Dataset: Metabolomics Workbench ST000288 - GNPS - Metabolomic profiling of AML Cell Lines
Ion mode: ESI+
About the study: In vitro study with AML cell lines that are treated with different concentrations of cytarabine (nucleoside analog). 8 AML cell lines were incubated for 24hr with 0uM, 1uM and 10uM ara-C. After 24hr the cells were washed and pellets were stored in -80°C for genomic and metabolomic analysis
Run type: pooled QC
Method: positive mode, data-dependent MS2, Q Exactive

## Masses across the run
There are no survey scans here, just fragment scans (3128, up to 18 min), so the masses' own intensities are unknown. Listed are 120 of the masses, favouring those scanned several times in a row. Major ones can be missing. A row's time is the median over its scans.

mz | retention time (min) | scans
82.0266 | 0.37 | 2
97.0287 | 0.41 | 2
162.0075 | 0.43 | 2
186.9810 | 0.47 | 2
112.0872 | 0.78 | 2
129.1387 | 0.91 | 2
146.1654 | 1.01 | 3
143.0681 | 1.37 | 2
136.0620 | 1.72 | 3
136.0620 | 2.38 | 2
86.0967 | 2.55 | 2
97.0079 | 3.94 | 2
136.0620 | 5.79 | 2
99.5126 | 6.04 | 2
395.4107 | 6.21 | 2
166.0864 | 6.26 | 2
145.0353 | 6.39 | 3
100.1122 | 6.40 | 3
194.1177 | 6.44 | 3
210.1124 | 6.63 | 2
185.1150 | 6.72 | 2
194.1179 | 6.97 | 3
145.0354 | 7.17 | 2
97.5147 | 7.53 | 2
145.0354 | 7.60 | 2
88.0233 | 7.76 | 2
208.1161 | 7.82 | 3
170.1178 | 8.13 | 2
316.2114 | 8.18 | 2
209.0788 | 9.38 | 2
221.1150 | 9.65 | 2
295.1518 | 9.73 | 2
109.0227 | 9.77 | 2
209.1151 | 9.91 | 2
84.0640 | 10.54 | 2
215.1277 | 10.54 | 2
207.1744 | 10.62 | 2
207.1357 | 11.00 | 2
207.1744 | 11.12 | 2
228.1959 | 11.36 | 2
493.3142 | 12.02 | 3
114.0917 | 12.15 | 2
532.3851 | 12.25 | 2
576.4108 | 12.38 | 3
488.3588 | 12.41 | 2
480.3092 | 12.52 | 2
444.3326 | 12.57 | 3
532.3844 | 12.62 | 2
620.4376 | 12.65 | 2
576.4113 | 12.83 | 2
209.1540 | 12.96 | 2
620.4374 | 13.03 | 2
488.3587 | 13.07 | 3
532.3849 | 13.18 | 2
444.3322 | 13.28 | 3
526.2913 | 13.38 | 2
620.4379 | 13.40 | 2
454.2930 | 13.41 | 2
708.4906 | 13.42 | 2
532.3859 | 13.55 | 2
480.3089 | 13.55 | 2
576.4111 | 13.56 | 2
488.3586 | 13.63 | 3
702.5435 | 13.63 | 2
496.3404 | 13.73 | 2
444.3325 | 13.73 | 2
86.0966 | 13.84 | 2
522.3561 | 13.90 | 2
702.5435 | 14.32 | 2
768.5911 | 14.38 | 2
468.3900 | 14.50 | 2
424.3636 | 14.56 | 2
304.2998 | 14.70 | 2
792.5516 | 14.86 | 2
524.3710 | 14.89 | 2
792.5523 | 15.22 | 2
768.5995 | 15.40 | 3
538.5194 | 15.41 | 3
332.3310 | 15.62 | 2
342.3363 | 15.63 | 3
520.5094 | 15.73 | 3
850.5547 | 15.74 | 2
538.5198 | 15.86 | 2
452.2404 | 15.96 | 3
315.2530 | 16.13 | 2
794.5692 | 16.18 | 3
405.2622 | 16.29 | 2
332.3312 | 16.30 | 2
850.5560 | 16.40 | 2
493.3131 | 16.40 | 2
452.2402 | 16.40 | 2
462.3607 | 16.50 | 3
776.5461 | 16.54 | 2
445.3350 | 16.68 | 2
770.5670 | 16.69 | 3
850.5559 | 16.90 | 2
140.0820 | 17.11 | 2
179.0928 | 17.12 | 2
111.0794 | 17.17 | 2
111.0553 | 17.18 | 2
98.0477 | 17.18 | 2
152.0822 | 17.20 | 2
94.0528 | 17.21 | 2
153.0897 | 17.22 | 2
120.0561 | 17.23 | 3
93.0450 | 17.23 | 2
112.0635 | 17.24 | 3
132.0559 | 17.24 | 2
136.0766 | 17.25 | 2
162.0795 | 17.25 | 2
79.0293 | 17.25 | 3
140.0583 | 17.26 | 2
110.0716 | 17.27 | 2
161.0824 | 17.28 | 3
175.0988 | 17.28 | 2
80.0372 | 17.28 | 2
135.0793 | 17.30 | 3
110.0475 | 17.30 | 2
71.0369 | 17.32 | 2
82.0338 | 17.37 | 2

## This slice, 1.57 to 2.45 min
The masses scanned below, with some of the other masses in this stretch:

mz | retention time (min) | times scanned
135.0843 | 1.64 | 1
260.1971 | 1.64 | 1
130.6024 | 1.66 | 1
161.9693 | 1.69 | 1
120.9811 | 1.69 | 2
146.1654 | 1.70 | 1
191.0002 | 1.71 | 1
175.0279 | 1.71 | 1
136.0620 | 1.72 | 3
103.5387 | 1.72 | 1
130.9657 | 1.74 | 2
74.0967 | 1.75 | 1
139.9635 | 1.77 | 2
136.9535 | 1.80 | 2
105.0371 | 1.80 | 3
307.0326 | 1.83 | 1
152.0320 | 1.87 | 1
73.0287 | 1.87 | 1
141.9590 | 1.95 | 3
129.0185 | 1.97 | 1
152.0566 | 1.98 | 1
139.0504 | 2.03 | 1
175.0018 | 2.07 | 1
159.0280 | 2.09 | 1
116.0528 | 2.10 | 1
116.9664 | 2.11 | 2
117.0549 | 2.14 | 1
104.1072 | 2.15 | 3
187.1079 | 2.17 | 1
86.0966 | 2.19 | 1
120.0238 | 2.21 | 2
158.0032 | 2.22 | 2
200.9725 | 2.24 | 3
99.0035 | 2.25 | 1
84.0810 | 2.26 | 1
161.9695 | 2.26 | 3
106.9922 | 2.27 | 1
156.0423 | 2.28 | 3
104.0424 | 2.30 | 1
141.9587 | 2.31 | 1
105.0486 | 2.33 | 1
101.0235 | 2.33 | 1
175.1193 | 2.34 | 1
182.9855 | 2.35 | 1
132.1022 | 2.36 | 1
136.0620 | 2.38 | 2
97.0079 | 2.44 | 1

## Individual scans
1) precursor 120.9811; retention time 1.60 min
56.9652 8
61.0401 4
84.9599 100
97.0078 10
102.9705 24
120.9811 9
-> Likely inorganic or metal-containing ion.

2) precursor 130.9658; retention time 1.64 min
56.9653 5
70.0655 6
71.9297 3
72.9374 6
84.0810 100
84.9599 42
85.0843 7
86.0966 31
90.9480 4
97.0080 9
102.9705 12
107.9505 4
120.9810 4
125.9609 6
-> Likely inorganic or metal-containing ion.

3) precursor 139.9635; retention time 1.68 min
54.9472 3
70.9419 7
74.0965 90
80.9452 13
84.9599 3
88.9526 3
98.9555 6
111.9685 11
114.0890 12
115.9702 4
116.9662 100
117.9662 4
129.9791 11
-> Likely inorganic or metal-containing ion.

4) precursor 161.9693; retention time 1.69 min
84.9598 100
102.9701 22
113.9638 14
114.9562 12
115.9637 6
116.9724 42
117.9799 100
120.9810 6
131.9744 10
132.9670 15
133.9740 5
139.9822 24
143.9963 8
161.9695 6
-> Likely inorganic or metal-containing ion.

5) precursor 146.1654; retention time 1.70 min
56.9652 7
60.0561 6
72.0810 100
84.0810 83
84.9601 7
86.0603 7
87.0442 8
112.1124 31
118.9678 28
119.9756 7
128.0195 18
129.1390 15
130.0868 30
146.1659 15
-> Tentatively spermidine, NCCCCNCCCN (C7H19N3, [M+H]+). Some main peaks are unassigned, so the spectrum may be mixed.

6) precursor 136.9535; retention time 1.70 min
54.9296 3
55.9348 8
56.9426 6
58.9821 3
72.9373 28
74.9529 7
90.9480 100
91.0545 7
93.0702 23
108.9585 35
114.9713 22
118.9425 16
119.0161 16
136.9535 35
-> Likely inorganic or metal-containing ion.

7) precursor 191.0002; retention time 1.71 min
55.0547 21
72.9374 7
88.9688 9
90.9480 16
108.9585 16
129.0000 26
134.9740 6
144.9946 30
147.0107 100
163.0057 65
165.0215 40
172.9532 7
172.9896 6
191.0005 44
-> Likely iron adduct ion: FeC5H11O4+.

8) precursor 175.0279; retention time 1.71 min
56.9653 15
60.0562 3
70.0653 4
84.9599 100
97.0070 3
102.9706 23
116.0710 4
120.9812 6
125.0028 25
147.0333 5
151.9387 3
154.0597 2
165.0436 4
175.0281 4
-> Likely calcium adduct ion: CaC5H11O4+.

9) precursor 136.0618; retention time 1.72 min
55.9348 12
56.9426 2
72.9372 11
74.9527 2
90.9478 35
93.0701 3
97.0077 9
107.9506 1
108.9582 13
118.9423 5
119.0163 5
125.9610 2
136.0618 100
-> Best ion formula, uncertain: C5H6N5+.

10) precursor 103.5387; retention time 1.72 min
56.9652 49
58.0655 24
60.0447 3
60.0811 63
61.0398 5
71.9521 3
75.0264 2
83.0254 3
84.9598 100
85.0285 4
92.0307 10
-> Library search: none. No formula scored well.

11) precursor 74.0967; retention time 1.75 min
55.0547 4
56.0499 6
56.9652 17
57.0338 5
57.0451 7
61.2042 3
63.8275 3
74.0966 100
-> Best ion formula, uncertain: C4H12N+.

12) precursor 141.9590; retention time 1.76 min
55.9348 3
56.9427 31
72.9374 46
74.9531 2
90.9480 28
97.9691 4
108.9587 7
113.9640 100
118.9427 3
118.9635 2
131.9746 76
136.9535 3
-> Likely inorganic or metal-containing ion.

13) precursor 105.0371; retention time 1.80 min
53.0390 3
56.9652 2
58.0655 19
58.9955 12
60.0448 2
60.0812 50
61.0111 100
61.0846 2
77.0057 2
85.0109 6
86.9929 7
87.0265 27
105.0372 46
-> C4H9OS+; most likely C4H8OS as [M+H]+. No structure assigned.
Peaks: m/z 58.9955 C2H3S+ (C2H6O lost); m/z 61.0111 C2H5S+ (C2H4O lost); m/z 87.0265 C4H7S+ (H2O lost); m/z 105.0372 precursor
Ranked candidates: tetrahydrothiophene 1-oxide, O=S1CCCC1 as [M+H]+, p=7%; Thiodiglycol, OCCSCCO as [M+H-H2O]+, p=4%; none of these, p=89%

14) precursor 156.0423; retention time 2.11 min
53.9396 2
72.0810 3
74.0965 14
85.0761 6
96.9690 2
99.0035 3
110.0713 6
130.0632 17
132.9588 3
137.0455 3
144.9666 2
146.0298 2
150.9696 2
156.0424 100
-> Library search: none. No formula scored well. Mass differences fit C3H9N to 96.9690.

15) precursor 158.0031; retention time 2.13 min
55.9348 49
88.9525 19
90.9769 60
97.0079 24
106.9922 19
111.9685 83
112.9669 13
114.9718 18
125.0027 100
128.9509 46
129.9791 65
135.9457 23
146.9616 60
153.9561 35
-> Likely inorganic or metal-containing ion.

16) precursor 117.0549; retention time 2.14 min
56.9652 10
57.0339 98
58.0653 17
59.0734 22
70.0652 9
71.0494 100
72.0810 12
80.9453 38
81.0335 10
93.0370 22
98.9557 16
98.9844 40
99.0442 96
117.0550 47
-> C5H9O3+; most likely C5H8O3 as [M+H]+. No structure assigned.
Peaks: m/z 57.0339 C3H5O+ (C2H4O2 lost); m/z 71.0494 C4H7O+ (CH2O2 lost); m/z 81.0335 C5H5O+ (2 H2O lost); m/z 99.0442 C5H7O2+ (H2O lost); m/z 117.0550 precursor
Ranked candidates for C5H8O3 [M+H]+: Levulinic acid, CC(=O)CCC(=O)O, p=22%; 3-Oxopentanoic acid, CCC(=O)CC(=O)O, p=10%; 2-(2-hydroxycyclopropyl)acetic acid, O=C(O)CC1CC1O, p=4%; none of these, p=64%

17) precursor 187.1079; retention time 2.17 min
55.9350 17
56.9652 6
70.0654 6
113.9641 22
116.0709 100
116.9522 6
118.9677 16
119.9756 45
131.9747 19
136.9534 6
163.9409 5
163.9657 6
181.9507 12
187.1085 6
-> C8H15N2O3+; most likely C8H14N2O3 as [M+H]+. No structure assigned. Some main peaks are unassigned, so the spectrum may be mixed.

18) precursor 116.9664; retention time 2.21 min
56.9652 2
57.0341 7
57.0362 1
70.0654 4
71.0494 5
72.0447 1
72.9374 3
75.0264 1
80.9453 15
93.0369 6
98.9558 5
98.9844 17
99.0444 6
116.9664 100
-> Likely inorganic or metal-containing ion.

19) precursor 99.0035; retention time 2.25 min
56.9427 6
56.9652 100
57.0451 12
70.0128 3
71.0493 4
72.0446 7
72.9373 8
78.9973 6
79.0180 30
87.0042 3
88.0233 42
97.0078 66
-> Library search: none. No formula scored well.

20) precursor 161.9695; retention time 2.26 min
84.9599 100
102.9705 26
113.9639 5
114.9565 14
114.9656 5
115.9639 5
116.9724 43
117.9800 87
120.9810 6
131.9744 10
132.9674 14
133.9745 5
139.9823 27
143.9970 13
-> Likely inorganic or metal-containing ion.

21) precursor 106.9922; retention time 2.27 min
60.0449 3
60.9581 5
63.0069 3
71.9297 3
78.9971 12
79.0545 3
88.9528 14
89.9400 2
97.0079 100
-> Likely aluminium adduct ion: AlCH4O4+.

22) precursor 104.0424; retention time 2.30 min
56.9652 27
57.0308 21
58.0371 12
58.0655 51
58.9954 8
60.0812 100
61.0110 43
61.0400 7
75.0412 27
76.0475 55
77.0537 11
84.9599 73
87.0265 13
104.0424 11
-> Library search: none. No formula scored well. Mass differences fit CO to 76.0475, CH2O2 to 58.0371.

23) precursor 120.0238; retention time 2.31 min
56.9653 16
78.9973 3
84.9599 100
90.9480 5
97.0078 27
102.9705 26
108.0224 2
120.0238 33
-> Likely inorganic or metal-containing ion.

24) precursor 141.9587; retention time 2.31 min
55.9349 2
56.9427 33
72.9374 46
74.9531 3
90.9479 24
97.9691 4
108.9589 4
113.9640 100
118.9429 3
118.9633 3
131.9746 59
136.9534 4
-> Likely inorganic or metal-containing ion.

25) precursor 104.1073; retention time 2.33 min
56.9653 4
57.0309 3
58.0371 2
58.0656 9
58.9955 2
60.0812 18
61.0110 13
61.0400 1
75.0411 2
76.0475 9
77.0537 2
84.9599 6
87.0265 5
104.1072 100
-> [M]+ of C5H14NO, probably Choline, C[N+](C)(C)CCO.

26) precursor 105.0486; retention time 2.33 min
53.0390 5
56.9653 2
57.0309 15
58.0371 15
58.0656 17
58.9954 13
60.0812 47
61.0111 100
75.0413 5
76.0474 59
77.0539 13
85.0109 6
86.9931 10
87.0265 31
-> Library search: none. No formula scored well. Mass differences fit CO to 77.0539.

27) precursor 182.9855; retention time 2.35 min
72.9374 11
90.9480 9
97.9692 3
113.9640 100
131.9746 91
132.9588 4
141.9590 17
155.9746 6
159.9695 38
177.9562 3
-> Likely inorganic or metal-containing ion.

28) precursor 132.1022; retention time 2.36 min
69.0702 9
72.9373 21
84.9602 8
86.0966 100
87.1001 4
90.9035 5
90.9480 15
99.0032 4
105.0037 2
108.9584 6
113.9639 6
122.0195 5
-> [M+H]+ of C6H13NO2; a weak lead is Isoleucine, CCC(C)C(N)C(=O)O or something close to it. Likely class: Carboxylic acids and derivatives.
Peaks: m/z 69.0702 C5H9+ (CH5NO2 lost); m/z 86.0966 C5H12N+ (CH2O2 lost)

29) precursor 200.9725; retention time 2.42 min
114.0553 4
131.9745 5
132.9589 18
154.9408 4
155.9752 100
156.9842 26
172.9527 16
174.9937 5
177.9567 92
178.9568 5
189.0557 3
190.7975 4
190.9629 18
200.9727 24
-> Likely inorganic or metal-containing ion.

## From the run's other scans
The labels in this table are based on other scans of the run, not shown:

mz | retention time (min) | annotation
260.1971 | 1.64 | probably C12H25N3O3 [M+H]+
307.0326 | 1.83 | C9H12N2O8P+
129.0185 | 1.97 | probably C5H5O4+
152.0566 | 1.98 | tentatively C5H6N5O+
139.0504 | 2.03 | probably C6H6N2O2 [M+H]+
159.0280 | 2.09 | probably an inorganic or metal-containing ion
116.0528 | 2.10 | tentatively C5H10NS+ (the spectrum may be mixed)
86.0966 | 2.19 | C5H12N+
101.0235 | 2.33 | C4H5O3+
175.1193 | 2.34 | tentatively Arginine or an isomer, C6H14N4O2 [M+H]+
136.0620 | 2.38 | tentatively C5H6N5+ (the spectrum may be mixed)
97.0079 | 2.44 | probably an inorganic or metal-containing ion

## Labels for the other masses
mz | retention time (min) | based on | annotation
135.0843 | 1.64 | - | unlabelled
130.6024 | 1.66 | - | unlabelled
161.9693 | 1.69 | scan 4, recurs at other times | probably an inorganic or metal-containing ion (perhaps background, or a peak's tail)
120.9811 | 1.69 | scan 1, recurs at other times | probably an inorganic or metal-containing ion (perhaps background, or a peak's tail)
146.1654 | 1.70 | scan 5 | tentatively spermidine, C7H19N3 [M+H]+ (the spectrum may be mixed)
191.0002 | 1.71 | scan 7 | probably an iron adduct ion
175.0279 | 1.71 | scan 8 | probably a calcium adduct ion
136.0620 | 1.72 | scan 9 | tentatively C5H6N5+
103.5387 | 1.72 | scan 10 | unlabelled
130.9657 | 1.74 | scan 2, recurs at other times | probably an inorganic or metal-containing ion (perhaps background, or a peak's tail)
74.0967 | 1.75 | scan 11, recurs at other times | tentatively C4H12N+ (perhaps background, or a peak's tail)
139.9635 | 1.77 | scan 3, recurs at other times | probably an inorganic or metal-containing ion (perhaps background, or a peak's tail)
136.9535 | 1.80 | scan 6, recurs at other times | probably an inorganic or metal-containing ion (perhaps background, or a peak's tail)
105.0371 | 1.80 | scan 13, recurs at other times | probably C4H8OS [M+H]+ (perhaps background, or a peak's tail)
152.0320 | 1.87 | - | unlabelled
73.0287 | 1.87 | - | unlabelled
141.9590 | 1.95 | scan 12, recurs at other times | probably an inorganic or metal-containing ion (perhaps background, or a peak's tail)
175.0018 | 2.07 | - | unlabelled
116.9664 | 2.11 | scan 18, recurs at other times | probably an inorganic or metal-containing ion (perhaps background, or a peak's tail)
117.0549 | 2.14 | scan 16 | probably C5H8O3 [M+H]+
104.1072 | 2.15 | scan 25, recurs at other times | likely Choline, C5H14NO [M]+ (perhaps background, or a peak's tail)
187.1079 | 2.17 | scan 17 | probably C8H14N2O3 [M+H]+ (the spectrum may be mixed)
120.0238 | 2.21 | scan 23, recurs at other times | probably an inorganic or metal-containing ion (perhaps background, or a peak's tail)
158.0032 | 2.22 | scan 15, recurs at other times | probably an inorganic or metal-containing ion (perhaps background, or a peak's tail)
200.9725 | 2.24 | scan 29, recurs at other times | probably an inorganic or metal-containing ion (perhaps background, or a peak's tail)
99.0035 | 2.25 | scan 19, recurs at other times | unlabelled (perhaps background, or a peak's tail)
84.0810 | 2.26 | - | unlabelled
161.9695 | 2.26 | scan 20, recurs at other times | probably an inorganic or metal-containing ion (perhaps background, or a peak's tail)
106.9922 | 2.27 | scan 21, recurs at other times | probably an aluminium adduct ion (perhaps background, or a peak's tail)
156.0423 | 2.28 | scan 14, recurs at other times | unlabelled (perhaps background, or a peak's tail)
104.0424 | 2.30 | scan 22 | unlabelled
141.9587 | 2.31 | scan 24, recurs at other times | probably an inorganic or metal-containing ion (perhaps background, or a peak's tail)
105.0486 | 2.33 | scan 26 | unlabelled
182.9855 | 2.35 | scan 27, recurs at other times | probably an inorganic or metal-containing ion (perhaps background, or a peak's tail)
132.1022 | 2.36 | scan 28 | tentatively Isoleucine or an isomer, C6H13NO2 [M+H]+